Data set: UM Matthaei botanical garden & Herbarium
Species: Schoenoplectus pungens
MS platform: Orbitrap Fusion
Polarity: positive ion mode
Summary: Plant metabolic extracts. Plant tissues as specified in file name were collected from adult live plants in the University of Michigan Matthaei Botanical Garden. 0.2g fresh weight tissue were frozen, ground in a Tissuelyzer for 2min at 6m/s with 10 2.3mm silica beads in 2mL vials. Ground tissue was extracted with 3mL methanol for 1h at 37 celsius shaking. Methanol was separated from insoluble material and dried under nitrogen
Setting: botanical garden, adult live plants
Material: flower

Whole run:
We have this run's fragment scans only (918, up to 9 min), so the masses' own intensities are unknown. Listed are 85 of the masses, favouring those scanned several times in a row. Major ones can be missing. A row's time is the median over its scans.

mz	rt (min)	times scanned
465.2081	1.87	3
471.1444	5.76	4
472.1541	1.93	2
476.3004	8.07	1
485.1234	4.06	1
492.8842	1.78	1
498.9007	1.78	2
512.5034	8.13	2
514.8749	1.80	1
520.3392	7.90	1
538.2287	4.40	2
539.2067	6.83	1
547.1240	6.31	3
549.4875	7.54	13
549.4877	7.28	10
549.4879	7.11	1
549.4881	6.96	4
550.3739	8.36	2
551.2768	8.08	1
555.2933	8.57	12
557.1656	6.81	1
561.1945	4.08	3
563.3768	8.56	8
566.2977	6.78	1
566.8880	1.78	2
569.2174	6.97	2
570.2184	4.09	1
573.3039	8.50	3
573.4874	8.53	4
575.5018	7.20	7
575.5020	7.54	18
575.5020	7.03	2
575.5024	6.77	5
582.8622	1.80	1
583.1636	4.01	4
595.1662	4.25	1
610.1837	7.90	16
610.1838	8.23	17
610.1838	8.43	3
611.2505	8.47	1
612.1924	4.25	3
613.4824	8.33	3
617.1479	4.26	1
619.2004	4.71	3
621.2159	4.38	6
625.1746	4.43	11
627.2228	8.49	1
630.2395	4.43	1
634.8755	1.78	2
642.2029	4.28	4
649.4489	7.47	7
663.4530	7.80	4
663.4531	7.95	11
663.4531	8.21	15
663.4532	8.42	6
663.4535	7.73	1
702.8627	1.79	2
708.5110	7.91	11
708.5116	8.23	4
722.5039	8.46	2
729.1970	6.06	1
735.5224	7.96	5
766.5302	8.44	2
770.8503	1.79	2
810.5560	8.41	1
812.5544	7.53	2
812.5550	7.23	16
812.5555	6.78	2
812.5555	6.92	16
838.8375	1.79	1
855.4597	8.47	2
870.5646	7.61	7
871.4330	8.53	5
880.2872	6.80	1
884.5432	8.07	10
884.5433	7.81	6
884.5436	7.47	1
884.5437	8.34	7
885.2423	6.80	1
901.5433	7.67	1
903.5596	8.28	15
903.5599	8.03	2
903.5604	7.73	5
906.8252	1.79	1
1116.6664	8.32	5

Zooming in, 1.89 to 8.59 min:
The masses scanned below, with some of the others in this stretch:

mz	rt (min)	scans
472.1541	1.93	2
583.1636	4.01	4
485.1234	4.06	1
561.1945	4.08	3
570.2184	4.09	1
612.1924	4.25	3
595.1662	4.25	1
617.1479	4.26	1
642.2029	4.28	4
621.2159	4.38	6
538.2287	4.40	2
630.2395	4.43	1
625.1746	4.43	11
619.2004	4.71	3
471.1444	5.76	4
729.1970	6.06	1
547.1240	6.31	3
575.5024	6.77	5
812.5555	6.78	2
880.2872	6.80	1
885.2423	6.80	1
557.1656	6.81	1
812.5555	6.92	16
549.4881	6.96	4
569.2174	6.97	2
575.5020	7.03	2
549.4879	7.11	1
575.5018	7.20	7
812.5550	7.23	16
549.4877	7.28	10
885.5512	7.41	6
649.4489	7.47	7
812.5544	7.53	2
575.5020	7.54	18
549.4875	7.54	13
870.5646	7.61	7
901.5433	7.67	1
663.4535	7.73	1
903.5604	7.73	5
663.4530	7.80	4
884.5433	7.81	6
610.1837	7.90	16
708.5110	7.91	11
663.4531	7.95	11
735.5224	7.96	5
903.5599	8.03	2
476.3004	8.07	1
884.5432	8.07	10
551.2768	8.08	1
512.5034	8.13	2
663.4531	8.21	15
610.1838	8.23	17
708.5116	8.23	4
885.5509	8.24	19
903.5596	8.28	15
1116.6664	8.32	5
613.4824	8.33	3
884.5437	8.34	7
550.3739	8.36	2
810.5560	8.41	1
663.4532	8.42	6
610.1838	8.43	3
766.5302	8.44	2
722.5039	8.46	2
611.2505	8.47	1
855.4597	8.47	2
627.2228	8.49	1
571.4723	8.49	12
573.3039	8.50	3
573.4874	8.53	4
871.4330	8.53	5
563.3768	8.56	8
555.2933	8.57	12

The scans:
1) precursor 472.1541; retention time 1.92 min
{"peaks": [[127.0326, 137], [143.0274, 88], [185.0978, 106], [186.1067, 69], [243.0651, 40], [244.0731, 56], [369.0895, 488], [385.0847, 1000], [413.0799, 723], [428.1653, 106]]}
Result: Formula candidates: C23H26N3O6S+, score 0.20. Precursor loses CO2 to 428.1653, C3H9N to 413.0799.

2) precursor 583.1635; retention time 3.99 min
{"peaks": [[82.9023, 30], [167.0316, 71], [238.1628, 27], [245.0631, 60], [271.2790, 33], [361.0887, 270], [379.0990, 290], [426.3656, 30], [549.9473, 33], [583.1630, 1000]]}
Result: [M+Na]+ of C24H32O15; a weak lead is COc1cc(C=CC(=O)OC2C(O)C(CO)OC2(CO)OC2OC(COC(C)=O)C(O)C(O)C2O)ccc1O or something close to it. Class: Cinnamic acids and derivatives.
Candidates for C24H32O15 [M+Na]+, with the chance of each: 0.18 COc1cc(C=CC(=O)OC2C(O)C(CO)OC2(CO)OC2OC(COC(C)=O)C(O)C(O)C2O)ccc1O; 0.09 COc1cc(C=CC(=O)OCC2OC(CO)(OC3OC(COC(C)=O)C(O)C(O)C3O)C(O)C2O)ccc1O; 0.06 COc1cc(C=CC(=O)OC2C(O)C(CO)OC2(CO)OC2OC(CO)C(O)C(O)C2OC(C)=O)ccc1O (in silico); 0.67 none of these
Peak assignments: 167.0316 = C6H8NaO4+; 245.0631 = C8H14NaO7+; 361.0887 = C16H18NaO8+; 379.0990 = C16H20NaO9+; 583.1630 = C24H32NaO15+ precursor

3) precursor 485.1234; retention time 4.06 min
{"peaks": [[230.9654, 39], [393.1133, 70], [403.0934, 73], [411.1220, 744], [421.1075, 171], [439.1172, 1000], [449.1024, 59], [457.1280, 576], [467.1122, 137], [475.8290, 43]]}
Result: Ion formula probably C28H21O8+.
Candidates for C28H20O8 [M+H]+, with the chance of each: 0.11 COc1ccc(-c2oc3ccc4c(=O)c(-c5ccc6c(c5)OCCO6)coc4c3c2CC(=O)O)cc1; 0.89 none of these
Peak assignments: 393.1133 = C26H17O4+ (loss of C2H4O4); 411.1220 = C26H19O5+ (loss of C2H2O3); 421.1075 = C27H17O5+ (loss of CH2O2 + H2O); 439.1172 = C27H19O6+ (loss of CH2O2); 449.1024 = C28H17O6+ (loss of 2 H2O); 457.1280 = C27H21O7+ (loss of CO); 467.1122 = C28H19O7+ (loss of H2O)

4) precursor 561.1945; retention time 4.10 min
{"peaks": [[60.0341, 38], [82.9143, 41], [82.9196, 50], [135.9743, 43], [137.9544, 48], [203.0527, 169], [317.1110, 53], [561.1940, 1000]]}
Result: Ion formula probably C26H34NaO12+.

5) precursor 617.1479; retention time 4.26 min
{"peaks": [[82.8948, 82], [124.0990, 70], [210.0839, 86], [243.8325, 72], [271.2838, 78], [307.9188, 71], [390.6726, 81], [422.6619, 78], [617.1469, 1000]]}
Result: The ion is C27H30NaO15+. A better scan would help confirm this.

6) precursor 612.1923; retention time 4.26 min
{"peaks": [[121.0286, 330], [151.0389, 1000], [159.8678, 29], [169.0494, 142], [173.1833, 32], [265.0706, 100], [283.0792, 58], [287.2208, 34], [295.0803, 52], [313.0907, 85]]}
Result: Likely COc1cc2ccc1OC1OC(COC(=O)c3ccc(cc3)OC3OC(COC2=O)C(O)C(O)C3O)C(O)C(O)C1O or a close isomer (C27H30O15, [M+NH4]+).
Peak assignments: 121.0286 = C7H5O2+; 151.0389 = C8H7O3+; 169.0494 = C8H9O4+; 265.0706 = C13H13O6+; 295.0803 = C14H15O7+; 313.0907 = C14H17O8+

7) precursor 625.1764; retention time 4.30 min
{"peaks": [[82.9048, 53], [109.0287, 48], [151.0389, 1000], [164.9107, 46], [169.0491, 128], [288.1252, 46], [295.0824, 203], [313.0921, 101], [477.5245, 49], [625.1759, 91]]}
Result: The ion is C28H33O16+.
Candidates for C28H34O17 [M+H-H2O]+, with the chance of each: 0.10 COc1cc(C(=O)OCC2OC(OC3OC(COC(=O)c4ccc(O)c(OC)c4)C(O)C(O)C3O)C(O)C(O)C2O)ccc1O (in silico); 0.08 Brartemicin, Cc1cc(O)cc(O)c1C(=O)OCC1OC(OC2OC(COC(=O)c3c(C)cc(O)cc3O)C(O)C(O)C2O)C(O)C(O)C1O; 0.82 none of these
Peak assignments: 109.0287 = C6H5O2+; 151.0389 = C8H7O3+; 169.0491 = C8H9O4+; 295.0824 = C14H15O7+; 313.0921 = C14H17O8+; 625.1759 = C28H33O16+ precursor

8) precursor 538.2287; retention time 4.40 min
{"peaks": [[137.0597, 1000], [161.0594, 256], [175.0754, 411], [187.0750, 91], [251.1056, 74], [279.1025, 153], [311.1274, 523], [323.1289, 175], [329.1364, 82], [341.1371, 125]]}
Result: Level 3: C26H32O11 | [M+NH4]+ | Dehydrodiconiferyl alcohol 4-O-beta-D-glucopyranoside or isomer | COc1cc(C2Oc3c(OC)cc(C=CCO)cc3C2CO)ccc1OC1OC(CO)C(O)C(O)C1O.
Peak assignments: 137.0597 = C8H9O2+; 161.0594 = C10H9O2+; 175.0754 = C11H11O2+; 187.0750 = C12H11O2+; 251.1056 = C17H15O2+; 279.1025 = C18H15O3+; 311.1274 = C19H19O4+; 341.1371 = C20H21O5+

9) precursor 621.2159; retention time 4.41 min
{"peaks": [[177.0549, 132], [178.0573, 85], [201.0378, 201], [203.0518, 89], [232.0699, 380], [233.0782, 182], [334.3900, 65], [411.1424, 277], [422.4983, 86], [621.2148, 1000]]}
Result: Likely formula C28H38O14 ([M+Na]+, ion C28H38NaO14+).
Candidates for C28H38O14 [M+Na]+, with the chance of each: 0.49 COc1cc(C(OC2OC(CO)C(O)C(O)C2O)C(CO)Oc2c(OC)cc(C=CCO)cc2OC)cc(OC)c1O; 0.10 COc1cc(C(O)C(COC2OC(CO)C(O)C(O)C2O)Oc2c(OC)cc(CC=CO)cc2OC)cc(OC)c1O; 0.04 COc1cc(C(O)C(COC2C(O)OC(CO)C(O)C2O)Oc2c(OC)cc(C=CCO)cc2OC)cc(OC)c1O; 0.37 none of these
Peak assignments: 177.0549 = C10H9O3+; 201.0378 = C6H10NaO6+; 203.0518 = C6H12NaO6+; 232.0699 = C11H13NaO4+•; 233.0782 = C11H14NaO4+; 411.1424 = C21H24NaO7+; 621.2148 = C28H38NaO14+ precursor

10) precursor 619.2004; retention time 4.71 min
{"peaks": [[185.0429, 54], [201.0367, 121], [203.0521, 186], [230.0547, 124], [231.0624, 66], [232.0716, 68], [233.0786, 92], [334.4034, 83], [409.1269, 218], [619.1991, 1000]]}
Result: Likely formula C28H36O14 ([M+Na]+, ion C28H36NaO14+).
Peak assignments: 185.0429 = C6H10NaO5+; 201.0367 = C6H10NaO6+; 203.0521 = C6H12NaO6+; 230.0547 = C11H11NaO4+•; 231.0624 = C11H12NaO4+; 232.0716 = C11H13NaO4+•; 233.0786 = C11H14NaO4+; 409.1269 = C21H22NaO7+; 619.1991 = C28H36NaO14+ precursor

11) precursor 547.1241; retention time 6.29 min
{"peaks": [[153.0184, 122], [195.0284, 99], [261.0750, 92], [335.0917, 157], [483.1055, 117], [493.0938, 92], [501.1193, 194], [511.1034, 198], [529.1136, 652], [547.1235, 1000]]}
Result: Likely formula C29H22O11 ([M+H]+, ion C29H23O11+).
Peak assignments: 153.0184 = C7H5O4+; 195.0284 = C9H7O5+; 261.0750 = C14H13O5+; 335.0917 = C20H15O5+; 483.1055 = C28H19O8+ (loss of CH2O2 + H2O); 493.0938 = C29H17O8+ (loss of 3 H2O); 501.1193 = C28H21O9+ (loss of CH2O2); 511.1034 = C29H19O9+ (loss of 2 H2O); 529.1136 = C29H21O10+ (loss of H2O); 547.1235 = C29H23O11+ precursor

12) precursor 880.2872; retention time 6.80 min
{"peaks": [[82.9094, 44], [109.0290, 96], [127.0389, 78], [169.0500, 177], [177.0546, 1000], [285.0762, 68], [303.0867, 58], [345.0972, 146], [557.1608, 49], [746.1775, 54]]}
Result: [M+NH4]+ of C40H46O21; a weak lead is COc1cc(C=CC(=O)OCC2OC(COC(C)=O)(OC3OC(COC(C)=O)C(O)C(OC(C)=O)C3OC(C)=O)C(OC(=O)C=Cc3ccc(O)c(OC)c3)C2O)ccc1O or something close to it.
Peak assignments: 109.0290 = C6H5O2+; 127.0389 = C6H7O3+; 169.0500 = C8H9O4+; 177.0546 = C10H9O3+; 285.0762 = C16H13O5+; 303.0867 = C16H15O6+; 345.0972 = C18H17O7+; 746.1775 = C30H36NO21+

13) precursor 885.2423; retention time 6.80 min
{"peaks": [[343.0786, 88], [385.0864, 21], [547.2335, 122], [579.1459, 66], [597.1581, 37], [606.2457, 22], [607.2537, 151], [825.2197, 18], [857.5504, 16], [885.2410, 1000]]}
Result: Elutes with scan 12, and the two masses fit one molecule, C40H46O21, as [M+NH4]+ there and [M+Na]+ here. That would make the ion C40H46NaO21+.
Candidates for C40H46O21 [M+Na]+, with the chance of each: 0.25 COc1cc(C=CC(=O)OCC2OC(COC(C)=O)(OC3OC(COC(C)=O)C(OC(C)=O)C(O)C3OC(C)=O)C(OC(=O)C=Cc3ccc(O)c(OC)c3)C2O)ccc1O; 0.14 COc1cc(C=CC(=O)OCC2OC(COC(C)=O)(OC3OC(COC(C)=O)C(O)C(OC(C)=O)C3OC(C)=O)C(OC(=O)C=Cc3ccc(O)c(OC)c3)C2O)ccc1O; 0.13 COc1cc(C=CC(=O)OCC2OC(COC(C)=O)(OC3OC(COC(C)=O)C(OC(C)=O)C(OC(C)=O)C3O)C(OC(=O)C=Cc3ccc(O)c(OC)c3)C2O)ccc1O; 0.06 COc1cc(C=CC(=O)OCC2OC(CO)(OC3OC(COC(C)=O)C(OC(C)=O)C(OC(C)=O)C3OC(C)=O)C(OC(=O)C=Cc3ccc(O)c(OC)c3)C2O)ccc1O; 0.42 none of these
Peak assignments: 343.0786 = C16H16NaO7+; 579.1459 = C28H28NaO12+; 825.2197 = C38H42NaO19+ (loss of C2H4O2); 885.2410 = C40H46NaO21+ precursor

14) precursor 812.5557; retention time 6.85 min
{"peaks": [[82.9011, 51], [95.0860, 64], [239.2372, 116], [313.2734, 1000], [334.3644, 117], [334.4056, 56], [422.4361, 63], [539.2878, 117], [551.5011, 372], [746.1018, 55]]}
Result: Level 3: SQDG 16:0_16:0 | C41H78O12S | [M+NH4]+.
Peak assignments: 95.0860 = C7H11+; 239.2372 = C16H31O+; 313.2734 = C19H37O3+; 422.4361 = C28H56NO+; 539.2878 = C25H47O10S+; 551.5011 = C35H67O4+

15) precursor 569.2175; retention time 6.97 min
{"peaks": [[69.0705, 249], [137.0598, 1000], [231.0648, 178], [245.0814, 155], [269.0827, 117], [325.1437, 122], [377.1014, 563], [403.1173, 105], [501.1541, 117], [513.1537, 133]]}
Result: Ion formula probably C34H33O8+.
Peak assignments: 69.0705 = C5H9+; 137.0598 = C8H9O2+; 231.0648 = C13H11O4+; 245.0814 = C14H13O4+; 325.1437 = C20H21O4+; 377.1014 = C22H17O6+; 403.1173 = C24H19O6+; 501.1541 = C29H25O8+ (loss of C5H8); 513.1537 = C30H25O8+ (loss of C4H8)

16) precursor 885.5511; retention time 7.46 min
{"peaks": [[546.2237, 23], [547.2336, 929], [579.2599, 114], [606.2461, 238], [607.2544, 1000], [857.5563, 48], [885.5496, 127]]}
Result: [M+H]+ of C55H72N4O6; a weak lead is Pheophytin-b, C=Cc1c(C)c2cc3nc(c4c5[nH]c(cc6nc(cc1[nH]2)C(C=O)=C6CC)c(C)c5C(=O)C4C(=O)OC)C(CCC(=O)OCC=C(C)CCCC(C)CCCC(C)CCCC(C)C)C3C or something close to it. Class: Tetrapyrroles and derivatives.
Peak assignments: 547.2336 = C33H31N4O4+; 579.2599 = C34H35N4O5+; 606.2461 = C35H34N4O6+•; 607.2544 = C35H35N4O6+; 857.5563 = C54H73N4O5+ (loss of CO); 885.5496 = C55H73N4O6+ precursor

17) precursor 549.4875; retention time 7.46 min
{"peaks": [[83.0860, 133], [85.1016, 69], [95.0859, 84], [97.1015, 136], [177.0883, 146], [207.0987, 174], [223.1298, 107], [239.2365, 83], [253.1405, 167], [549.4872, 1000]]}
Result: The ion is C35H65O4+. A better scan would help confirm this.

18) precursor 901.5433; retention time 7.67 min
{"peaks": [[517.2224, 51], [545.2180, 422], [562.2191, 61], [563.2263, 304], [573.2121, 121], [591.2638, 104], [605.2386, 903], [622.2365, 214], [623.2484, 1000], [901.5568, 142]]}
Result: Ion formula probably C55H73N4O7+.
Candidates for C55H72N4O7 [M+H]+, with the chance of each: 0.43 C=Cc1c(C)c2cc3nc(c4c5[nH]c(cc6nc(cc1[nH]2)C(C=O)=C6CC)c(C)c5C(=O)C4(O)C(=O)OC)C(CCC(=O)OCC=C(C)CCCC(C)CCCC(C)CCCC(C)C)C3C; 0.57 none of these
Peak assignments: 545.2180 = C33H29N4O4+; 573.2121 = C34H29N4O5+; 591.2638 = C35H35N4O5+; 605.2386 = C35H33N4O6+; 623.2484 = C35H35N4O7+; 901.5568 = C55H73N4O7+ precursor

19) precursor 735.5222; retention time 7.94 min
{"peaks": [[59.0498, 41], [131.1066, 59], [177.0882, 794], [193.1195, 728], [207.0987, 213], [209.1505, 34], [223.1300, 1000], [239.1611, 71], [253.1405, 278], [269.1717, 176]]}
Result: Ion formula probably C37H76NaO12+. This ion alone may not settle the call.
Peak assignments: 59.0498 = C3H7O+; 131.1066 = C7H15O2+; 239.1611 = C12H24NaO3+; 269.1717 = C13H26NaO4+

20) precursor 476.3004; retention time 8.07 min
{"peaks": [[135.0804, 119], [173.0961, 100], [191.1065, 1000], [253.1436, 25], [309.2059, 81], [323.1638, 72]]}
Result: [M+NH4]+ of C27H38O6, probably CCCCOCCOCC(O)COc1ccc(C(C)(C)c2ccc(OCC3CO3)cc2)cc1. Class: Benzene and substituted derivatives.
Candidates for C27H38O6 [M+NH4]+, with the chance of each: 0.78 CCCCOCCOCC(O)COc1ccc(C(C)(C)c2ccc(OCC3CO3)cc2)cc1; 0.22 none of these
Peak assignments: 135.0804 = C9H11O+; 173.0961 = C12H13O+; 191.1065 = C12H15O2+; 309.2059 = C18H29O4+

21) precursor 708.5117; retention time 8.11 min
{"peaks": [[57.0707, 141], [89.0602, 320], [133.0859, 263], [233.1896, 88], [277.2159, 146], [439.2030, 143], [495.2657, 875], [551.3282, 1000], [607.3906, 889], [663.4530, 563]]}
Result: Precursor loses C2H7N to 663.4530. By mass alone: 89.0602 C4H9O2+, 57.0707 C4H9+. Commonly read as 89.0602 (polyethylene glycol unit), though other structures fit.

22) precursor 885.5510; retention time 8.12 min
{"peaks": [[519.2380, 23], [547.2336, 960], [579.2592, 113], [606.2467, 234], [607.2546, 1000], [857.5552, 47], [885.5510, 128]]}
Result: [M+H]+ of C55H72N4O6; a weak lead is Pheophytin-b, C=Cc1c(C)c2cc3nc(c4c5[nH]c(cc6nc(cc1[nH]2)C(C=O)=C6CC)c(C)c5C(=O)C4C(=O)OC)C(CCC(=O)OCC=C(C)CCCC(C)CCCC(C)CCCC(C)C)C3C or something close to it. Class: Tetrapyrroles and derivatives.
Peak assignments: 547.2336 = C33H31N4O4+; 579.2592 = C34H35N4O5+; 606.2467 = C35H34N4O6+•; 607.2546 = C35H35N4O6+; 857.5552 = C54H73N4O5+ (loss of CO); 885.5510 = C55H73N4O6+ precursor

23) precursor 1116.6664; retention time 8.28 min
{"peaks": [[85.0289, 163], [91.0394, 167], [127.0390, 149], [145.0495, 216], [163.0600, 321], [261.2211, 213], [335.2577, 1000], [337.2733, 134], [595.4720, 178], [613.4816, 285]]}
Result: By mass alone: 91.0394 C3H7O3+, 85.0289 C4H5O2+.

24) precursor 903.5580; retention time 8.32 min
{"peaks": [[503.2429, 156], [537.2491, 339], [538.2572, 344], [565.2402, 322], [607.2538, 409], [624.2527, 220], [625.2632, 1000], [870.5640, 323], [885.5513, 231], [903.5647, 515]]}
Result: [M+H]+ of C55H74N4O7; a weak lead is C=Cc1c(C)c2cc3nc(c4c5nc(cc6[nH]c(cc1[nH]2)c(C)c6CC)C(C)=C5C(=O)OC4(O)C(=O)OC)C(CCC(=O)OCC=C(C)CCCC(C)CCCC(C)CCCC(C)C)C3C or something close to it.
Peak assignments: 537.2491 = C32H33N4O4+; 607.2538 = C35H35N4O6+; 625.2632 = C35H37N4O7+; 885.5513 = C55H73N4O6+ (loss of H2O); 903.5647 = C55H75N4O7+ precursor

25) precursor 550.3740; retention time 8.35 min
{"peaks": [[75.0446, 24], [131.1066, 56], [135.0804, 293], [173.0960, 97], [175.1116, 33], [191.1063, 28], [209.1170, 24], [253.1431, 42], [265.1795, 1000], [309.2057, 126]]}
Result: Tentatively CCCCOCCOCC(O)COc1ccc(C(C)(C)c2ccc(OCC(O)COCCCC)cc2)cc1 (C31H48O7, [M+NH4]+). Class: Benzene and substituted derivatives.
Candidates for C31H48O7 [M+NH4]+, with the chance of each: 0.65 CCCCOCCOCC(O)COc1ccc(C(C)(C)c2ccc(OCC(O)COCCCC)cc2)cc1; 0.03 CC(C)COCCOCC(O)COc1ccc(C(C)(C)c2ccc(OCC(O)COCC(C)C)cc2)cc1 (in silico); 0.32 none of these
Peak assignments: 131.1066 = C7H15O2+; 135.0804 = C9H11O+; 173.0960 = C12H13O+; 253.1431 = C14H21O4+; 265.1795 = C16H25O3+; 309.2057 = C18H29O4+

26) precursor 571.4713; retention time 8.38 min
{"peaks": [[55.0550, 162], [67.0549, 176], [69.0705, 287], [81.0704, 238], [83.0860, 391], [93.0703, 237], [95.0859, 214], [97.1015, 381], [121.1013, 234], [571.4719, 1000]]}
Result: Ion formula probably C37H63O4+.
Peak assignments: 55.0550 = C4H7+; 67.0549 = C5H7+; 69.0705 = C5H9+; 81.0704 = C6H9+; 83.0860 = C6H11+; 93.0703 = C7H9+; 95.0859 = C7H11+; 97.1015 = C7H13+; 121.1013 = C9H13+; 571.4719 = C37H63O4+ precursor

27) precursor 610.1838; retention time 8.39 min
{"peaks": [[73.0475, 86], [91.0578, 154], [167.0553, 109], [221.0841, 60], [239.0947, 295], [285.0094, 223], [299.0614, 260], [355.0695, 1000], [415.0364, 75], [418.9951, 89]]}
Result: Likely siloxane background ion.

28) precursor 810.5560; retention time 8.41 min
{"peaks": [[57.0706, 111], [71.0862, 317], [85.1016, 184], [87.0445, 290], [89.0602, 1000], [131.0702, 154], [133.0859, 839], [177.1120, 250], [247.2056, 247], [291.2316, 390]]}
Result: [M+NH4]+ of C41H76O14; a weak lead is CCCCCCCCCc1ccc(OCCOCCOCCOCCOCCOCCOCCOCCOCCOCCOCCOCCOCCO)cc1 or something close to it.
Candidates for C41H76O14 [M+NH4]+, with the chance of each: 0.23 CCCCCCCCCc1ccc(OCCOCCOCCOCCOCCOCCOCCOCCOCCOCCOCCOCCOCCO)cc1; 0.05 CCCCCCC(C)(C)c1ccc(OCCOCCOCCOCCOCCOCCOCCOCCOCCOCCOCCOCCOCCO)cc1; 0.05 CCC(C)CCC(CC)c1ccc(OCCOCCOCCOCCOCCOCCOCCOCCOCCOCCOCCOCCOCCO)cc1; 0.03 CCCCCC(C)(CC)c1ccc(OCCOCCOCCOCCOCCOCCOCCOCCOCCOCCOCCOCCOCCO)cc1; 0.64 none of these
Peak assignments: 57.0706 = C4H9+; 71.0862 = C5H11+; 85.1016 = C6H13+; 87.0445 = C4H7O2+; 89.0602 = C4H9O2+; 131.0702 = C6H11O3+; 133.0859 = C6H13O3+; 177.1120 = C8H17O4+; 247.2056 = C17H27O+; 291.2316 = C19H31O2+

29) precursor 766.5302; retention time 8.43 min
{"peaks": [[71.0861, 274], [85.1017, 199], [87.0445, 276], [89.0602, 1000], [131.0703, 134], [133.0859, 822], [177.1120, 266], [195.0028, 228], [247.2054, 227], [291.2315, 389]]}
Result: [M+NH4]+ of C39H72O13; a weak lead is CCCCCCCCCc1ccc(OCCOCCOCCOCCOCCOCCOCCOCCOCCOCCOCCOCCO)cc1 or something close to it.
Candidates for C39H72O13 [M+NH4]+, with the chance of each: 0.33 CCCCCCCCCc1ccc(OCCOCCOCCOCCOCCOCCOCCOCCOCCOCCOCCOCCO)cc1; 0.04 CCCCCCC(C)(C)c1ccc(OCCOCCOCCOCCOCCOCCOCCOCCOCCOCCOCCOCCO)cc1; 0.63 none of these
Peak assignments: 71.0861 = C5H11+; 85.1017 = C6H13+; 87.0445 = C4H7O2+; 89.0602 = C4H9O2+; 131.0703 = C6H11O3+; 133.0859 = C6H13O3+; 177.1120 = C8H17O4+; 247.2054 = C17H27O+; 291.2315 = C19H31O2+

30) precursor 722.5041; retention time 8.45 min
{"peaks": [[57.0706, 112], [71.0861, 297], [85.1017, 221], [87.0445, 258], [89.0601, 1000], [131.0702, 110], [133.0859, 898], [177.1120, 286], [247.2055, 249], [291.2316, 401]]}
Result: [M+NH4]+ of C37H68O12; a weak lead is CCCCCCCCCc1ccc(OCCOCCOCCOCCOCCOCCOCCOCCOCCOCCOCCO)cc1 or something close to it. Class: Phenol ethers.
Candidates for C37H68O12 [M+NH4]+, with the chance of each: 0.37 CCCCCCCCCc1ccc(OCCOCCOCCOCCOCCOCCOCCOCCOCCOCCOCCO)cc1; 0.11 CCCCCCC(C)(C)c1ccc(OCCOCCOCCOCCOCCOCCOCCOCCOCCOCCOCCO)cc1; 0.06 CCC(C)CCC(CC)c1ccc(OCCOCCOCCOCCOCCOCCOCCOCCOCCOCCOCCO)cc1; 0.46 none of these
Peak assignments: 57.0706 = C4H9+; 71.0861 = C5H11+; 85.1017 = C6H13+; 87.0445 = C4H7O2+; 89.0601 = C4H9O2+; 131.0702 = C6H11O3+; 133.0859 = C6H13O3+; 177.1120 = C8H17O4+; 247.2055 = C17H27O+; 291.2316 = C19H31O2+

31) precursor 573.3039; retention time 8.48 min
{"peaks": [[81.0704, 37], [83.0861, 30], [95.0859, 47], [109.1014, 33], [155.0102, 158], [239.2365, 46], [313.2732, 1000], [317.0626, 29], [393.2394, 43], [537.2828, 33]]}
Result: Probably LPI 16:0, C25H49O12P, as [M+H]+. A better scan would help confirm this.
Peak assignments: 95.0859 = C7H11+; 155.0102 = C3H8O5P+; 239.2365 = C16H31O+; 313.2732 = C19H37O3+; 393.2394 = C19H38O6P+

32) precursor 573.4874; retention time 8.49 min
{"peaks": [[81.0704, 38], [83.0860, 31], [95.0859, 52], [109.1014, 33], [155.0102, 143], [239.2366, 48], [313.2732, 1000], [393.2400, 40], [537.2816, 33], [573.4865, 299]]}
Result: Ion formula probably C37H65O4+. A better scan would help confirm this.
Peak assignments: 95.0859 = C7H11+; 239.2366 = C16H31O+; 313.2732 = C19H37O3+; 573.4865 = C37H65O4+ precursor

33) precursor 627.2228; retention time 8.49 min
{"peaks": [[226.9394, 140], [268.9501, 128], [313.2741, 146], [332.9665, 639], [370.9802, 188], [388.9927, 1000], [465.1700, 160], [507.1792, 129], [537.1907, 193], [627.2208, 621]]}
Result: Precursor loses C6H10O5 to 465.1700.

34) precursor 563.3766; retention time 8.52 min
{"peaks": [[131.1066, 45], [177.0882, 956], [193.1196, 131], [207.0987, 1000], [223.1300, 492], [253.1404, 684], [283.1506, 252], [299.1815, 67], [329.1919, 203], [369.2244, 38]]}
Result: No confident match or formula.

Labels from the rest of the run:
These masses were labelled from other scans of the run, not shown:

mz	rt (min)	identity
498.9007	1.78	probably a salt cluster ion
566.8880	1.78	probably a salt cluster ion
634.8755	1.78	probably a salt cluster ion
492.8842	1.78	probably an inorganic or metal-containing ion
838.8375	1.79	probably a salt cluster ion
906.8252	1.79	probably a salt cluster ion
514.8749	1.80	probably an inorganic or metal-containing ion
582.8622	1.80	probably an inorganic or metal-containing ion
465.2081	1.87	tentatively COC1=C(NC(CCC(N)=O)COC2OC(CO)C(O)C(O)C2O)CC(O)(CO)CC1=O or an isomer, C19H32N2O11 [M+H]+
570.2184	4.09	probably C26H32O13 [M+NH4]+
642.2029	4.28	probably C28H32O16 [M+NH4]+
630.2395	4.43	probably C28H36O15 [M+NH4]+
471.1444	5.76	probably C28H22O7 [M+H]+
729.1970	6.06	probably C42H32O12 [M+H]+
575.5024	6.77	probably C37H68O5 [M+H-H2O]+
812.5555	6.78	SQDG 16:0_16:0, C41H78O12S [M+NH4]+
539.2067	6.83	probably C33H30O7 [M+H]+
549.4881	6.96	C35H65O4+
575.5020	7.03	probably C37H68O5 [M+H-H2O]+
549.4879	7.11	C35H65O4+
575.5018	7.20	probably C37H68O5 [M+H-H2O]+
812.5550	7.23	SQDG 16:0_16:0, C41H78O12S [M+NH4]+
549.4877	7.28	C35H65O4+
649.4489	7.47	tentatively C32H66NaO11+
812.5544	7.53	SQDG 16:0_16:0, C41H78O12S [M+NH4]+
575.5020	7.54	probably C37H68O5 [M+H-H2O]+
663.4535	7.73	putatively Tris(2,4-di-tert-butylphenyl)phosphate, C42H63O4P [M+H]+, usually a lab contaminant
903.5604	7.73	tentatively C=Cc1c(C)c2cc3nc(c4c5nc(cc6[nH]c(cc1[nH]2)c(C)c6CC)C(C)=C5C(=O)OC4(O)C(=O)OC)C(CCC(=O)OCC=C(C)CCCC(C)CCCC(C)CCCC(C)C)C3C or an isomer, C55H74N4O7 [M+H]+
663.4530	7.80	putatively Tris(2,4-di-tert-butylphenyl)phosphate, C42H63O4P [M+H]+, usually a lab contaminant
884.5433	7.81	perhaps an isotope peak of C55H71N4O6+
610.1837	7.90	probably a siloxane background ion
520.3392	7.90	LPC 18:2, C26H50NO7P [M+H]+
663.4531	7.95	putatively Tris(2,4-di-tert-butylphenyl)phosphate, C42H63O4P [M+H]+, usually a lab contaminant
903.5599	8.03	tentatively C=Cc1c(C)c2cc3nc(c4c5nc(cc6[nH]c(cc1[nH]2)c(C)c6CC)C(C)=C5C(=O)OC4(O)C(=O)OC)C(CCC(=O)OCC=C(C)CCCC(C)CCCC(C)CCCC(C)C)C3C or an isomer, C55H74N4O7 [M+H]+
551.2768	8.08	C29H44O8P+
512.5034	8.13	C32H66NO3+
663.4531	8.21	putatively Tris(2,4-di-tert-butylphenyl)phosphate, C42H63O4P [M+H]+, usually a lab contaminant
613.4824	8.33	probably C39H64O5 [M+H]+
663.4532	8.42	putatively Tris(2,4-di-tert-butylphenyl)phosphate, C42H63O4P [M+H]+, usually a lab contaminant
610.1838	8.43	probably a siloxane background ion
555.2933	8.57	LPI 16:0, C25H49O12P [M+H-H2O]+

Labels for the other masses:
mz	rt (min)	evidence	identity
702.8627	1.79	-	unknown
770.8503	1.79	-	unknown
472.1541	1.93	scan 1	unknown
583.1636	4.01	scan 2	tentatively COc1cc(C=CC(=O)OC2C(O)C(CO)OC2(CO)OC2OC(COC(C)=O)C(O)C(O)C2O)ccc1O or an isomer, C24H32O15 [M+Na]+
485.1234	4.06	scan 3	tentatively C28H21O8+
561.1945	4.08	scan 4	tentatively C26H34NaO12+
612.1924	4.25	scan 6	likely COc1cc2ccc1OC1OC(COC(=O)c3ccc(cc3)OC3OC(COC2=O)C(O)C(O)C3O)C(O)C(O)C1O or an isomer, C27H30O15 [M+NH4]+
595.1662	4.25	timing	probably [M+H]+ of the molecule that gives 612.1924 (C27H30O15)
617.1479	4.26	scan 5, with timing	probably [M+Na]+ of the molecule that gives 612.1924 (C27H30O15)
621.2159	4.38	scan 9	probably C28H38O14 [M+Na]+
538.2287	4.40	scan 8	tentatively Dehydrodiconiferyl alcohol 4-O-beta-D-glucopyranoside or an isomer, C26H32O11 [M+NH4]+
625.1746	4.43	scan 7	C28H33O16+
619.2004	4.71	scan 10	probably C28H36O14 [M+Na]+
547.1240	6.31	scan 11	probably C29H22O11 [M+H]+
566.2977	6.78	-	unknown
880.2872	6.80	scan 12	tentatively COc1cc(C=CC(=O)OCC2OC(COC(C)=O)(OC3OC(COC(C)=O)C(O)C(OC(C)=O)C3OC(C)=O)C(OC(=O)C=Cc3ccc(O)c(OC)c3)C2O)ccc1O or an isomer, C40H46O21 [M+NH4]+
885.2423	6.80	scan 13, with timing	probably [M+Na]+ of the molecule that gives 880.2872 (C40H46O21)
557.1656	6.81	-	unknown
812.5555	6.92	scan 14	SQDG 16:0_16:0, C41H78O12S [M+NH4]+
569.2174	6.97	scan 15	tentatively C34H33O8+
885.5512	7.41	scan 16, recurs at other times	tentatively Pheophytin-b or an isomer, C55H72N4O6 [M+H]+ (perhaps background, or a peak's tail)
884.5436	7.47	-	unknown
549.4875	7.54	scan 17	probably C35H65O4+
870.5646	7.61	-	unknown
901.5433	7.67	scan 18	tentatively C55H73N4O7+
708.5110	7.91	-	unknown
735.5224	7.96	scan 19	tentatively C37H76NaO12+
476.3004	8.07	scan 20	likely CCCCOCCOCC(O)COc1ccc(C(C)(C)c2ccc(OCC3CO3)cc2)cc1, C27H38O6 [M+NH4]+, usually a lab contaminant
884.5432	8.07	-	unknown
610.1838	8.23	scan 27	probably a siloxane background ion
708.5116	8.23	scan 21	unknown
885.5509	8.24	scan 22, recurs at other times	tentatively Pheophytin-b or an isomer, C55H72N4O6 [M+H]+ (perhaps background, or a peak's tail)
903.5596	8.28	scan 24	tentatively C=Cc1c(C)c2cc3nc(c4c5nc(cc6[nH]c(cc1[nH]2)c(C)c6CC)C(C)=C5C(=O)OC4(O)C(=O)OC)C(CCC(=O)OCC=C(C)CCCC(C)CCCC(C)CCCC(C)C)C3C or an isomer, C55H74N4O7 [M+H]+
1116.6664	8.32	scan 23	unknown
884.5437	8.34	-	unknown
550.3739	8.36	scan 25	tentatively CCCCOCCOCC(O)COc1ccc(C(C)(C)c2ccc(OCC(O)COCCCC)cc2)cc1, C31H48O7 [M+NH4]+, usually a lab contaminant
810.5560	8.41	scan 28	tentatively CCCCCCCCCc1ccc(OCCOCCOCCOCCOCCOCCOCCOCCOCCOCCOCCOCCOCCO)cc1 or an isomer, C41H76O14 [M+NH4]+, usually a lab contaminant
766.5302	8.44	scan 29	tentatively CCCCCCCCCc1ccc(OCCOCCOCCOCCOCCOCCOCCOCCOCCOCCOCCOCCO)cc1 or an isomer, C39H72O13 [M+NH4]+, usually a lab contaminant
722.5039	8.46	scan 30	tentatively CCCCCCCCCc1ccc(OCCOCCOCCOCCOCCOCCOCCOCCOCCOCCOCCO)cc1 or an isomer, C37H68O12 [M+NH4]+, usually a lab contaminant
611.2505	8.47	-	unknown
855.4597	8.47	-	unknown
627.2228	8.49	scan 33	unknown
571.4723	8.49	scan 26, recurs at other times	tentatively C37H63O4+ (perhaps background, or a peak's tail)
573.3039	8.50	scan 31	likely LPI 16:0, C25H49O12P [M+H]+
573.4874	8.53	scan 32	tentatively C37H65O4+
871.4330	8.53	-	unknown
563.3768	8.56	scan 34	unknown

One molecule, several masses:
- At 4.25 min, 3 masses probably come from one molecule, likely COc1cc2ccc1OC1OC(COC(=O)c3ccc(cc3)OC3OC(COC2=O)C(O)C(O)C3O)C(O)C(O)C1O or an isomer (C27H30O15): 612.1924 [M+NH4]+, 595.1662 [M+H]+ and 617.1479 [M+Na]+.
- At 6.80 min, 2 masses probably come from one molecule, tentatively COc1cc(C=CC(=O)OCC2OC(COC(C)=O)(OC3OC(COC(C)=O)C(O)C(OC(C)=O)C3OC(C)=O)C(OC(=O)C=Cc3ccc(O)c(OC)c3)C2O)ccc1O or an isomer (C40H46O21): 880.2872 [M+NH4]+ and 885.2423 [M+Na]+.